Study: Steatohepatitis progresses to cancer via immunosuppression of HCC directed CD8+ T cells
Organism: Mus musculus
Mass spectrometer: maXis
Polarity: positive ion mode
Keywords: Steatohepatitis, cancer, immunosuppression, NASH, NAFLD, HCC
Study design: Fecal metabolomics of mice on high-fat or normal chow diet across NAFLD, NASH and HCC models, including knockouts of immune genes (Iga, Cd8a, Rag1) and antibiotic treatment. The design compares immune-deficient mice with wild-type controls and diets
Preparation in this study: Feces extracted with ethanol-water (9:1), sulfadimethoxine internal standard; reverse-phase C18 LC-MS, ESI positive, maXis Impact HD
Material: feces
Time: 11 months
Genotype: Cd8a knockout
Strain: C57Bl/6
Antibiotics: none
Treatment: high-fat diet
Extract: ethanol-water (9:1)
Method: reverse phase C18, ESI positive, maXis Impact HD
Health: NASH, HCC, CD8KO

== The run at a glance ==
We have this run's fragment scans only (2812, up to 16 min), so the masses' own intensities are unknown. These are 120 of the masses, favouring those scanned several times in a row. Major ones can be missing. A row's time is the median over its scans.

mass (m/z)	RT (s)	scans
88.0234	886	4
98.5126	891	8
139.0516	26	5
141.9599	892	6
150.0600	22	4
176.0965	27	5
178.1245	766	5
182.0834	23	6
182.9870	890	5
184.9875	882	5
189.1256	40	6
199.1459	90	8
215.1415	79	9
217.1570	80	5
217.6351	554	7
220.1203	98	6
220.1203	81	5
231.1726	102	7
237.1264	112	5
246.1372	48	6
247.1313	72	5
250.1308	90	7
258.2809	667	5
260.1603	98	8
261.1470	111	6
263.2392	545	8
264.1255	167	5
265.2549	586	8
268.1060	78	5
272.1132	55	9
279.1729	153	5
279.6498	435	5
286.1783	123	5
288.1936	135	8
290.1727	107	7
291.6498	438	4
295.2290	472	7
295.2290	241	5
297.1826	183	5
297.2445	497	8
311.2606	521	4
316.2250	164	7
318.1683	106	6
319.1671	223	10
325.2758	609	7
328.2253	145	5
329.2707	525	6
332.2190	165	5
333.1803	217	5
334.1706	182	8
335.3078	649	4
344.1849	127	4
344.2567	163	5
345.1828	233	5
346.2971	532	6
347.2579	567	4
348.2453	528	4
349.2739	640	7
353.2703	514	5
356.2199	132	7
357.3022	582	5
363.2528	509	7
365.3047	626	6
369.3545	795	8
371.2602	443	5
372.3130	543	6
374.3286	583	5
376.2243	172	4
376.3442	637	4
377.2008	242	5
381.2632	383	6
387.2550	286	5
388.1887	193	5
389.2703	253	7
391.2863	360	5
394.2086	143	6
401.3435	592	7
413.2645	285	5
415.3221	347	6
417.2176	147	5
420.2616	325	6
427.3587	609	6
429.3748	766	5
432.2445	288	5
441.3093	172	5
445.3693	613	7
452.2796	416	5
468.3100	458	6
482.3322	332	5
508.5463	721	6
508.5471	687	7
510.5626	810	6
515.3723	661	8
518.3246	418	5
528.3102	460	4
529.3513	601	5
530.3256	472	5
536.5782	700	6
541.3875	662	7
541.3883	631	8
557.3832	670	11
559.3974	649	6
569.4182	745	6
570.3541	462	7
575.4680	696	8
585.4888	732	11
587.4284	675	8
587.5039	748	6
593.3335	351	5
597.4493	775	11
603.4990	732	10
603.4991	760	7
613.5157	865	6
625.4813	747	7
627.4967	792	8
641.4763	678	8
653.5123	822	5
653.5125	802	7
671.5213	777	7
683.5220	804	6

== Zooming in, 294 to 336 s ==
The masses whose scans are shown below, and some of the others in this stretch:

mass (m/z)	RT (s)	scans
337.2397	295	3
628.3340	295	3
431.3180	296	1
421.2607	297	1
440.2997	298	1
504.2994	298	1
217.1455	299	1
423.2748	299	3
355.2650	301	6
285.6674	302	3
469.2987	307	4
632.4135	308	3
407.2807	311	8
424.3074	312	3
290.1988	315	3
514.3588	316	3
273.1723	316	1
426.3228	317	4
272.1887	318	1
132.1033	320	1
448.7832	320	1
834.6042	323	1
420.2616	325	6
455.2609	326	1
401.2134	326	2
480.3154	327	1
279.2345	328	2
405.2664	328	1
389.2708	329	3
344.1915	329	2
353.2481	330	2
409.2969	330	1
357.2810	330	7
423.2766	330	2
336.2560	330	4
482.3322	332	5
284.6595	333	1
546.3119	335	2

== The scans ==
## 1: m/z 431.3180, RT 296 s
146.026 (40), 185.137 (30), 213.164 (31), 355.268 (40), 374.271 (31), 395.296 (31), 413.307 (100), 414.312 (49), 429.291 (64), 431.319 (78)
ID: Best ion formula, uncertain: C27H43O4+.
Peak formulas, by exact mass:
213.164 = C16H21+
355.268 = C24H35O2+
395.296 = C27H39O2+
413.307 = C27H41O3+
431.319 = C27H43O4+ precursor

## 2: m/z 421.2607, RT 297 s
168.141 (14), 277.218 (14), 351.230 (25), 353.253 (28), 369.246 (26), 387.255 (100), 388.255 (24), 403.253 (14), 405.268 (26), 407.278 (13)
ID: Best ion formula, uncertain: C24H37O6+.

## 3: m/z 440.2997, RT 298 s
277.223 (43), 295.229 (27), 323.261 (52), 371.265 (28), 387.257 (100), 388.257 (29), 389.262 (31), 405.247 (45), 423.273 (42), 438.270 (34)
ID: Best ion formula, uncertain: C24H42NO6+. This ion alone may not settle the call.

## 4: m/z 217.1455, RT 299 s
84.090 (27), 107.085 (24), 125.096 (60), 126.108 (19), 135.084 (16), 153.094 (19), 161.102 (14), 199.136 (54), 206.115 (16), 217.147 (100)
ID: The ion is C11H21O4+. A better scan would help confirm this.

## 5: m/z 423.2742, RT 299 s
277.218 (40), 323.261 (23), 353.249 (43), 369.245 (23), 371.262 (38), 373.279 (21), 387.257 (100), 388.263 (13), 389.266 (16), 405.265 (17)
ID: Best ion formula, uncertain: C24H39O6+.
Peak formulas, by exact mass:
277.218 = C18H29O2+
323.261 = C20H35O3+
369.245 = C24H33O3+
387.257 = C24H35O4+
405.265 = C24H37O5+

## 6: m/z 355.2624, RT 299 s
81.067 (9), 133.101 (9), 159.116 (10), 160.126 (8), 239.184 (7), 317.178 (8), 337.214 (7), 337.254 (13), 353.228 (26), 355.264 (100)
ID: The ion is C24H35O2+. A better scan would help confirm this.

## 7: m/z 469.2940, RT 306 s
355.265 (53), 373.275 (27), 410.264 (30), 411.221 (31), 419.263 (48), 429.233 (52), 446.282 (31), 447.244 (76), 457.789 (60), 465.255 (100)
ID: Best ion formula, uncertain: C27H42NaO5+. This ion alone may not settle the call. Some main peaks are unassigned, so the spectrum may be mixed.

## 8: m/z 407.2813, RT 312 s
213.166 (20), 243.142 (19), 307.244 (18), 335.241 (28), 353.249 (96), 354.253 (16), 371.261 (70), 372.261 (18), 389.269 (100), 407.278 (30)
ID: [M+H]+ of C24H38O5. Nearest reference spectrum 3-alpha-7-beta-12-keto, CC(CCC(=O)O)C1CCC2C3C(O)CC4CC(O)CCC4(C)C3CC(=O)C12C; the fit is partial, so an isomer is as likely.
Peak formulas, by exact mass:
213.166 = C16H21+
307.244 = C23H31+
335.241 = C24H31O+
353.249 = C24H33O2+
371.261 = C24H35O3+
389.269 = C24H37O4+
407.278 = C24H39O5+ precursor

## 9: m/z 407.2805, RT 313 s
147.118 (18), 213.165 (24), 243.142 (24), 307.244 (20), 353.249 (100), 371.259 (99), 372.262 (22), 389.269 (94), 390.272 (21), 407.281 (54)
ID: [M+H]+ of C24H38O5. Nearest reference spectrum 3-alpha-7-beta-12-keto, CC(CCC(=O)O)C1CCC2C3C(O)CC4CC(O)CCC4(C)C3CC(=O)C12C; the fit is partial, so an isomer is as likely.
Peak formulas, by exact mass:
147.118 = C11H15+
213.165 = C16H21+
307.244 = C23H31+
353.249 = C24H33O2+
371.259 = C24H35O3+
389.269 = C24H37O4+
407.281 = C24H39O5+ precursor

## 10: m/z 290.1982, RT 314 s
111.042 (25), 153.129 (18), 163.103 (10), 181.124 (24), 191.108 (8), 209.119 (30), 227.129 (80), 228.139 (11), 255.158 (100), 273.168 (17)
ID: Best ion formula, uncertain: C14H28NO5+.
Peak formulas, by exact mass:
153.129 = C10H17O+
181.124 = C11H17O2+
191.108 = C12H15O2+
209.119 = C12H17O3+
227.129 = C12H19O4+
255.158 = C14H23O4+

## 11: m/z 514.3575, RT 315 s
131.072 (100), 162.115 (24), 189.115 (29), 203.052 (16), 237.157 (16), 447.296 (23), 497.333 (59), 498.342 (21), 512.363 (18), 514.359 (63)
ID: Neutral losses: NH3 to 497.333. Ranked ion formulas (unconfirmed): C31H48NO5+, score 0.32.

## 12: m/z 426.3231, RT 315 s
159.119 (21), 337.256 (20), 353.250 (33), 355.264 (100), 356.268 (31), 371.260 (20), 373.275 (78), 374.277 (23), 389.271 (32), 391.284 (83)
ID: Level 3: C24H40O5 | [M+NH4]+ | cholic acid or isomer | CC(CCC(=O)O)C1CCC2C3C(O)CC4CC(O)CCC4(C)C3CC(O)C12C.
Peak formulas, by exact mass:
159.119 = C12H15+
337.256 = C24H33O+
355.264 = C24H35O2+
373.275 = C24H37O3+
391.284 = C24H39O4+

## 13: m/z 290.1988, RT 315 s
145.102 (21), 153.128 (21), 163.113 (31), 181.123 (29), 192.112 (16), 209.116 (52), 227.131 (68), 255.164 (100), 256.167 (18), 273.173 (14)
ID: The ion is C14H28NO5+.
Peak formulas, by exact mass:
145.102 = C11H13+
153.128 = C10H17O+
163.113 = C11H15O+
181.123 = C11H17O2+
227.131 = C12H19O4+
255.164 = C14H23O4+
273.173 = C14H25O5+

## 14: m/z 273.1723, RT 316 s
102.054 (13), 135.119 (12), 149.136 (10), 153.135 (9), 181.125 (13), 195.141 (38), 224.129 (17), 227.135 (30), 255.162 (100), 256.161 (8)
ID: Best ion formula, uncertain: C14H25O5+. This ion alone may not settle the call.
Peak formulas, by exact mass:
135.119 = C10H15+
181.125 = C11H17O2+
195.141 = C12H19O2+
255.162 = C14H23O4+

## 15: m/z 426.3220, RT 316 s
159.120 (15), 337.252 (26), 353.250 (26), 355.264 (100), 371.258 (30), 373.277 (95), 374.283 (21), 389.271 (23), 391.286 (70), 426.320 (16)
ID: [M+NH4]+ of C24H40O5; probably cholic acid, CC(CCC(=O)O)C1CCC2C3C(O)CC4CC(O)CCC4(C)C3CC(O)C12C or a near isomer.
Possible structures for C24H40O5 [M+NH4]+ (probability):
0.34 cholic acid, CC(CCC(=O)O)C1CCC2C3C(O)CC4CC(O)CCC4(C)C3CC(O)C12C
0.16 Muricholic acid, CC(CCC(=O)O)C1CCC2C3C(O)C(O)C4CC(O)CCC4(C)C3CCC12C
0.05 1,3,12-Trihydroxycholan-24-oic acid, CC(CCC(=O)O)C1CCC2C3CCC4CC(O)CC(O)C4(C)C3CC(O)C12C
0.04 avicholic acid, CC(CCC(=O)O)C1C(O)CC2C3C(O)CC4CC(O)CCC4(C)C3CCC21C
0.04 6a,12a-Dihydroxylithocholic acid, CC(CCC(=O)O)C1CCC2C3CC(O)C4CC(O)CCC4(C)C3CC(O)C12C
0.37 other
Peak formulas, by exact mass:
159.120 = C12H15+
337.252 = C24H33O+
355.264 = C24H35O2+
373.277 = C24H37O3+
391.286 = C24H39O4+
426.320 = C24H44NO5+ precursor

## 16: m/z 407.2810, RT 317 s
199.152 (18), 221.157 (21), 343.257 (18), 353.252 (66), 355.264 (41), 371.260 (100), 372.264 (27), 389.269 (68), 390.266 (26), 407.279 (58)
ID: The ion is C24H39O5+.
Peak formulas, by exact mass:
199.152 = C15H19+
221.157 = C14H21O2+
353.252 = C24H33O2+
371.260 = C24H35O3+
389.269 = C24H37O4+

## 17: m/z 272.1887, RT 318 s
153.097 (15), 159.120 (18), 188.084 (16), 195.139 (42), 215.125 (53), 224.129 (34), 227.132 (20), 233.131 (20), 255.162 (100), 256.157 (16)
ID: Best ion formula, uncertain: C14H26NO4+. This ion alone may not settle the call.
Peak formulas, by exact mass:
159.120 = C12H15+
195.139 = C12H19O2+
224.129 = C12H18NO3+
255.162 = C14H23O4+
256.157 = C13H22NO4+

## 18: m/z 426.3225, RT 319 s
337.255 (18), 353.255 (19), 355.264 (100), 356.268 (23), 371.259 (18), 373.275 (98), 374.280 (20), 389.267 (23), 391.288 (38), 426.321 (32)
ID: Tentative: cholic acid (C24H40O5, [M+NH4]+), CC(CCC(=O)O)C1CCC2C3C(O)CC4CC(O)CCC4(C)C3CC(O)C12C, or a close isomer.
Peak formulas, by exact mass:
337.255 = C24H33O+
355.264 = C24H35O2+
373.275 = C24H37O3+
391.288 = C24H39O4+
426.321 = C24H44NO5+ precursor

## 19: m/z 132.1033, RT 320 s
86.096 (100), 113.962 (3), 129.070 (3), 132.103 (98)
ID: C6H14NO2+; most likely C6H13NO2 as [M+H]+. No structure assigned.
Peak formulas, by exact mass:
86.096 = C5H12N+
132.103 = C6H14NO2+ precursor

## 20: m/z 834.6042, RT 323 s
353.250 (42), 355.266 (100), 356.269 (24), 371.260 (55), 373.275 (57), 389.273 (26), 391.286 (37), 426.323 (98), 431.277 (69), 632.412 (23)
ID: Best ion formula, uncertain: C48H84NO10+.
Peak formulas, by exact mass:
353.250 = C24H33O2+
355.266 = C24H35O2+
371.260 = C24H35O3+
373.275 = C24H37O3+
389.273 = C24H37O4+
391.286 = C24H39O4+
431.277 = C33H35+

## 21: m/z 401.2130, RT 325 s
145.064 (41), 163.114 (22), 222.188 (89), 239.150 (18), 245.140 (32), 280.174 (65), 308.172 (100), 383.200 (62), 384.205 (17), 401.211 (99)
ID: C19H33N2O5S+; most likely C19H32N2O5S as [M+H]+. No structure assigned.
Peak formulas, by exact mass:
163.114 = C11H15O+
222.188 = C14H24NO+
239.150 = C14H23OS+
280.174 = C16H26NOS+
308.172 = C17H26NO2S+
383.200 = C19H31N2O4S+
401.211 = C19H33N2O5S+ precursor

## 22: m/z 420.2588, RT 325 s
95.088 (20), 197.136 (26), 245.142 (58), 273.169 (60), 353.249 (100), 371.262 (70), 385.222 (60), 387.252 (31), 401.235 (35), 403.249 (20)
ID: Neutral losses: H2O + NH3 to 385.222. Fragments with one fitting formula: 95.088 C7H11+.

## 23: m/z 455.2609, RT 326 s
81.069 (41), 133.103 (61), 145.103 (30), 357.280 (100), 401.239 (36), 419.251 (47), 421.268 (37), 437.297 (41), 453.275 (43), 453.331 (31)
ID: Fragments with one fitting formula: 145.103 C11H13+.

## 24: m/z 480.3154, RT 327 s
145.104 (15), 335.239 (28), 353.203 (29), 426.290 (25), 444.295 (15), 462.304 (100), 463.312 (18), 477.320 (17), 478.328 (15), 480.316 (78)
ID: Best ion formula, uncertain: C27H46NO4S+. A better scan would help confirm this.
Possible structures for C27H45NO4S [M+H]+ (probability):
0.28 CSCCNC(=O)CCC(C)C1CCC2C3C(=O)CC4CC(O)CCC4(C)C3CC(O)C12C
0.72 other
Peak formulas, by exact mass:
335.239 = C24H31O+
426.290 = C27H40NOS+
444.295 = C27H42NO2S+
462.304 = C27H44NO3S+
480.316 = C27H46NO4S+ precursor

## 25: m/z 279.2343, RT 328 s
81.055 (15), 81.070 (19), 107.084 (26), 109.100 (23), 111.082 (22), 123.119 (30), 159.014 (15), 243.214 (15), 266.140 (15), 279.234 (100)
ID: Best ion formula, uncertain: C18H31O2+.

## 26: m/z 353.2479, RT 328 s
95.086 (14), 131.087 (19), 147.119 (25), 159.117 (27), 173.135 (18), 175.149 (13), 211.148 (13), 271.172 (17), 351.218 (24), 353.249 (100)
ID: Best ion formula, uncertain: C24H33O2+. A better scan would help confirm this.
Peak formulas, by exact mass:
95.086 = C7H11+
131.087 = C10H11+
147.119 = C11H15+
159.117 = C12H15+
173.135 = C13H17+
175.149 = C13H19+
211.148 = C16H19+
271.172 = C18H23O2+
353.249 = C24H33O2+ precursor

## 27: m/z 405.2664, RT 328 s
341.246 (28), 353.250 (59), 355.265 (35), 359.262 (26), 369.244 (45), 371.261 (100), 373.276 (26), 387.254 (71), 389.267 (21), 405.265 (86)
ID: The ion is C24H37O5+.
Peak formulas, by exact mass:
341.246 = C23H33O2+
359.262 = C23H35O3+
369.244 = C24H33O3+
387.254 = C24H35O4+
405.265 = C24H37O5+ precursor

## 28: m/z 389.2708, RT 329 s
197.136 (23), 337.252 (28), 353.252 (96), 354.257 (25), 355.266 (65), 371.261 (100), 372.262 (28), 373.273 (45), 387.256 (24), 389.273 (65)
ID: The ion is C24H37O4+.
Peak formulas, by exact mass:
197.136 = C15H17+
353.252 = C24H33O2+
371.261 = C24H35O3+
389.273 = C24H37O4+ precursor

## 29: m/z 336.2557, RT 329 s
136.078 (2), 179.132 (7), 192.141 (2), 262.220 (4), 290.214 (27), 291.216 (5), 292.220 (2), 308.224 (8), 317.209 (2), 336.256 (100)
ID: C20H34NO3+; most likely C20H33NO3 as [M+H]+. No structure assigned.
Peak formulas, by exact mass:
136.078 = C8H10NO+
192.141 = C12H18NO+
262.220 = C17H28NO+
290.214 = C18H28NO2+
308.224 = C18H30NO3+
336.256 = C20H34NO3+ precursor

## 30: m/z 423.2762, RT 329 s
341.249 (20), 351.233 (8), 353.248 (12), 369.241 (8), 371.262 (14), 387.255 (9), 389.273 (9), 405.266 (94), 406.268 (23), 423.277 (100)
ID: C24H39O6+; most likely C24H38O6 as [M+H]+. No structure assigned.
Peak formulas, by exact mass:
341.249 = C23H33O2+
351.233 = C24H31O2+
369.241 = C24H33O3+
387.255 = C24H35O4+
405.266 = C24H37O5+
423.277 = C24H39O6+ precursor

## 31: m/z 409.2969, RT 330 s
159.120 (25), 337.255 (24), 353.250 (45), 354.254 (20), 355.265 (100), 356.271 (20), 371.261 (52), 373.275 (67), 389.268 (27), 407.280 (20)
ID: [M+H]+ of C24H40O5; probably Muricholic acid, CC(CCC(=O)O)C1CCC2C3C(O)C(O)C4CC(O)CCC4(C)C3CCC12C or a near isomer.
Possible structures for C24H40O5 [M+H]+ (probability):
0.18 Muricholic acid, CC(CCC(=O)O)C1CCC2C3C(O)C(O)C4CC(O)CCC4(C)C3CCC12C
0.04 3alpha,11beta,12beta-Trihydroxy-5beta-cholan-24-oic Acid, CC(CCC(=O)O)C1CCC2C3CCC4CC(O)CCC4(C)C3C(O)C(O)C12C
0.03 3beta,5alpha,6beta-Trihydroxycholan-24-oic Acid, CC(CCC(=O)O)C1CCC2C3CC(O)C4(O)CC(O)CCC4(C)C3CCC12C
0.75 other
Peak formulas, by exact mass:
159.120 = C12H15+
337.255 = C24H33O+
355.265 = C24H35O2+
373.275 = C24H37O3+

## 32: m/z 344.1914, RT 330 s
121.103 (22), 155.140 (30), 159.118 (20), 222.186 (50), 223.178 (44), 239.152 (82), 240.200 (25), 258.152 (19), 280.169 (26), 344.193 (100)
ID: C17H30NO4S+; most likely C17H29NO4S as [M+H]+. No structure assigned. A better scan would help confirm this.
Peak formulas, by exact mass:
121.103 = C9H13+
159.118 = C12H15+
222.186 = C14H24NO+
240.200 = C14H26NO2+
344.193 = C17H30NO4S+ precursor

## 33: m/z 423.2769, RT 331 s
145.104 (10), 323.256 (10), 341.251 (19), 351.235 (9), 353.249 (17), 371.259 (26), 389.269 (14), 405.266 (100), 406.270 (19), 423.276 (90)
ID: The ion is C24H39O6+. A better scan would help confirm this.
Peak formulas, by exact mass:
145.104 = C11H13+
341.251 = C23H33O2+
351.235 = C24H31O2+
405.266 = C24H37O5+
423.276 = C24H39O6+ precursor

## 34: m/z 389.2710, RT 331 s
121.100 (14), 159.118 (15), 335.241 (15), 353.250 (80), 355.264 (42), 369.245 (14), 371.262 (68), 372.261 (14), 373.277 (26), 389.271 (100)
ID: The ion is C24H37O4+.
Peak formulas, by exact mass:
121.100 = C9H13+
159.118 = C12H15+
335.241 = C24H31O+
353.250 = C24H33O2+
371.262 = C24H35O3+
389.271 = C24H37O4+ precursor

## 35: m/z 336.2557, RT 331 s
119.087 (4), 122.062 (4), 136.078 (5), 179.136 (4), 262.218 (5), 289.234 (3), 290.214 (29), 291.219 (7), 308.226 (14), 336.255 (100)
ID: C20H34NO3+; most likely C20H33NO3 as [M+H]+. No structure assigned.
Possible structures for C20H33NO3 [M+H]+ (probability):
0.18 ethyl 4-(11-hydroxyundecylamino)benzoate, CCOC(=O)c1ccc(NCCCCCCCCCCCO)cc1
0.82 other
Peak formulas, by exact mass:
119.087 = C9H11+
122.062 = C7H8NO+
136.078 = C8H10NO+
262.218 = C17H28NO+
290.214 = C18H28NO2+
308.226 = C18H30NO3+
336.255 = C20H34NO3+ precursor

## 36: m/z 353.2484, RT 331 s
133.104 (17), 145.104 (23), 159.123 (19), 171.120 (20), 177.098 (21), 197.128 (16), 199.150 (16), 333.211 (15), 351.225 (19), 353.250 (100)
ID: Best ion formula, uncertain: C24H33O2+. A better scan would help confirm this.

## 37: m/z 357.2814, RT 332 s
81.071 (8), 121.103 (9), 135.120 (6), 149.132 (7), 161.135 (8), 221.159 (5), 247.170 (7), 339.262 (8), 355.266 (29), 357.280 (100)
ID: The ion is C24H37O2+.
Peak formulas, by exact mass:
81.071 = C6H9+
121.103 = C9H13+
135.120 = C10H15+
149.132 = C11H17+
161.135 = C12H17+
247.170 = C16H23O2+
357.280 = C24H37O2+ precursor

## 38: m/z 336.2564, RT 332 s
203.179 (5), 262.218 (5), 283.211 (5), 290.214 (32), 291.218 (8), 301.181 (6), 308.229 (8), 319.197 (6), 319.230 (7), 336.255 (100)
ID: Best ion formula, uncertain: C20H34NO3+.

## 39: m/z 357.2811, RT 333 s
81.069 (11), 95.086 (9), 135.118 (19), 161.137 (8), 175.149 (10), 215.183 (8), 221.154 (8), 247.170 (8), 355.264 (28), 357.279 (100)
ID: Best ion formula, uncertain: C24H37O2+.
Peak formulas, by exact mass:
81.069 = C6H9+
95.086 = C7H11+
135.118 = C10H15+
175.149 = C13H19+
215.183 = C16H23+
221.154 = C14H21O2+
247.170 = C16H23O2+
357.279 = C24H37O2+ precursor

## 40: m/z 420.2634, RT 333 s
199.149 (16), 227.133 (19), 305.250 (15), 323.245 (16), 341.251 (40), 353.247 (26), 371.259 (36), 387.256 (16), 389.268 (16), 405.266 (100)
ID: Unknown.

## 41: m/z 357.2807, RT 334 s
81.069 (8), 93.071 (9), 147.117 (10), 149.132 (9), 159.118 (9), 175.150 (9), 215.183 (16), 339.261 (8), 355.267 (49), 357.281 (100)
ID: Best ion formula, uncertain: C24H37O2+.

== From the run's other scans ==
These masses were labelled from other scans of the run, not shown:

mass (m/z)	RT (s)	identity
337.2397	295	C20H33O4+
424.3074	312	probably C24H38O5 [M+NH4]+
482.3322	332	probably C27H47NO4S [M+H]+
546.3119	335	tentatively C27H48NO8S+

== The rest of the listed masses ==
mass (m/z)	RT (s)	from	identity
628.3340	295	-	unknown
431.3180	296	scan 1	tentatively C27H43O4+
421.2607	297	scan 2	tentatively C24H37O6+
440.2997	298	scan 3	tentatively C24H42NO6+
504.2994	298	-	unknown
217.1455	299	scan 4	probably C11H21O4+
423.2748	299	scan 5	tentatively C24H39O6+
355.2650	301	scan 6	probably C24H35O2+
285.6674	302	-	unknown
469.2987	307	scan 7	tentatively C27H42NaO5+ (the spectrum may be mixed)
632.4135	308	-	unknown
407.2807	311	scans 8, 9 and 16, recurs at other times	tentatively 3-alpha-7-beta-12-keto or an isomer, C24H38O5 [M+H]+ (perhaps background, or a peak's tail)
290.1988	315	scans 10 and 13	tentatively C14H28NO5+
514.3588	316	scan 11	unknown
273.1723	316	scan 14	tentatively C14H25O5+
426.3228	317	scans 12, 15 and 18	likely cholic acid or an isomer, C24H40O5 [M+NH4]+
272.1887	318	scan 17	tentatively C14H26NO4+
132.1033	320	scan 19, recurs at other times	probably C6H13NO2 [M+H]+ (perhaps background, or a peak's tail)
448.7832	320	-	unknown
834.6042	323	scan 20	tentatively C48H84NO10+
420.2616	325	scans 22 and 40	unknown
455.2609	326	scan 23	unknown
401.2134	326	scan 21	probably C19H32N2O5S [M+H]+
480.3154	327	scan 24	tentatively C27H46NO4S+
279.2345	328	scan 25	tentatively C18H31O2+
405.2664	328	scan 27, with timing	probably [M+H-H2O]+ of the molecule that gives 423.2766 (C24H38O6)
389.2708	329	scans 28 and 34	C24H37O4+
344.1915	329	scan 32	probably C17H29NO4S [M+H]+
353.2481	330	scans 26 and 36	tentatively C24H33O2+
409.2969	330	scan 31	likely Muricholic acid or an isomer, C24H40O5 [M+H]+
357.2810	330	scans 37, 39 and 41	C24H37O2+
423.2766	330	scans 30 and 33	probably C24H38O6 [M+H]+
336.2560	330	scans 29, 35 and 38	probably C20H33NO3 [M+H]+
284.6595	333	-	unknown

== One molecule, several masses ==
- At 330 s, 2 masses probably come from one molecule, C24H38O6: 423.2766 [M+H]+ and 405.2664 [M+H-H2O]+.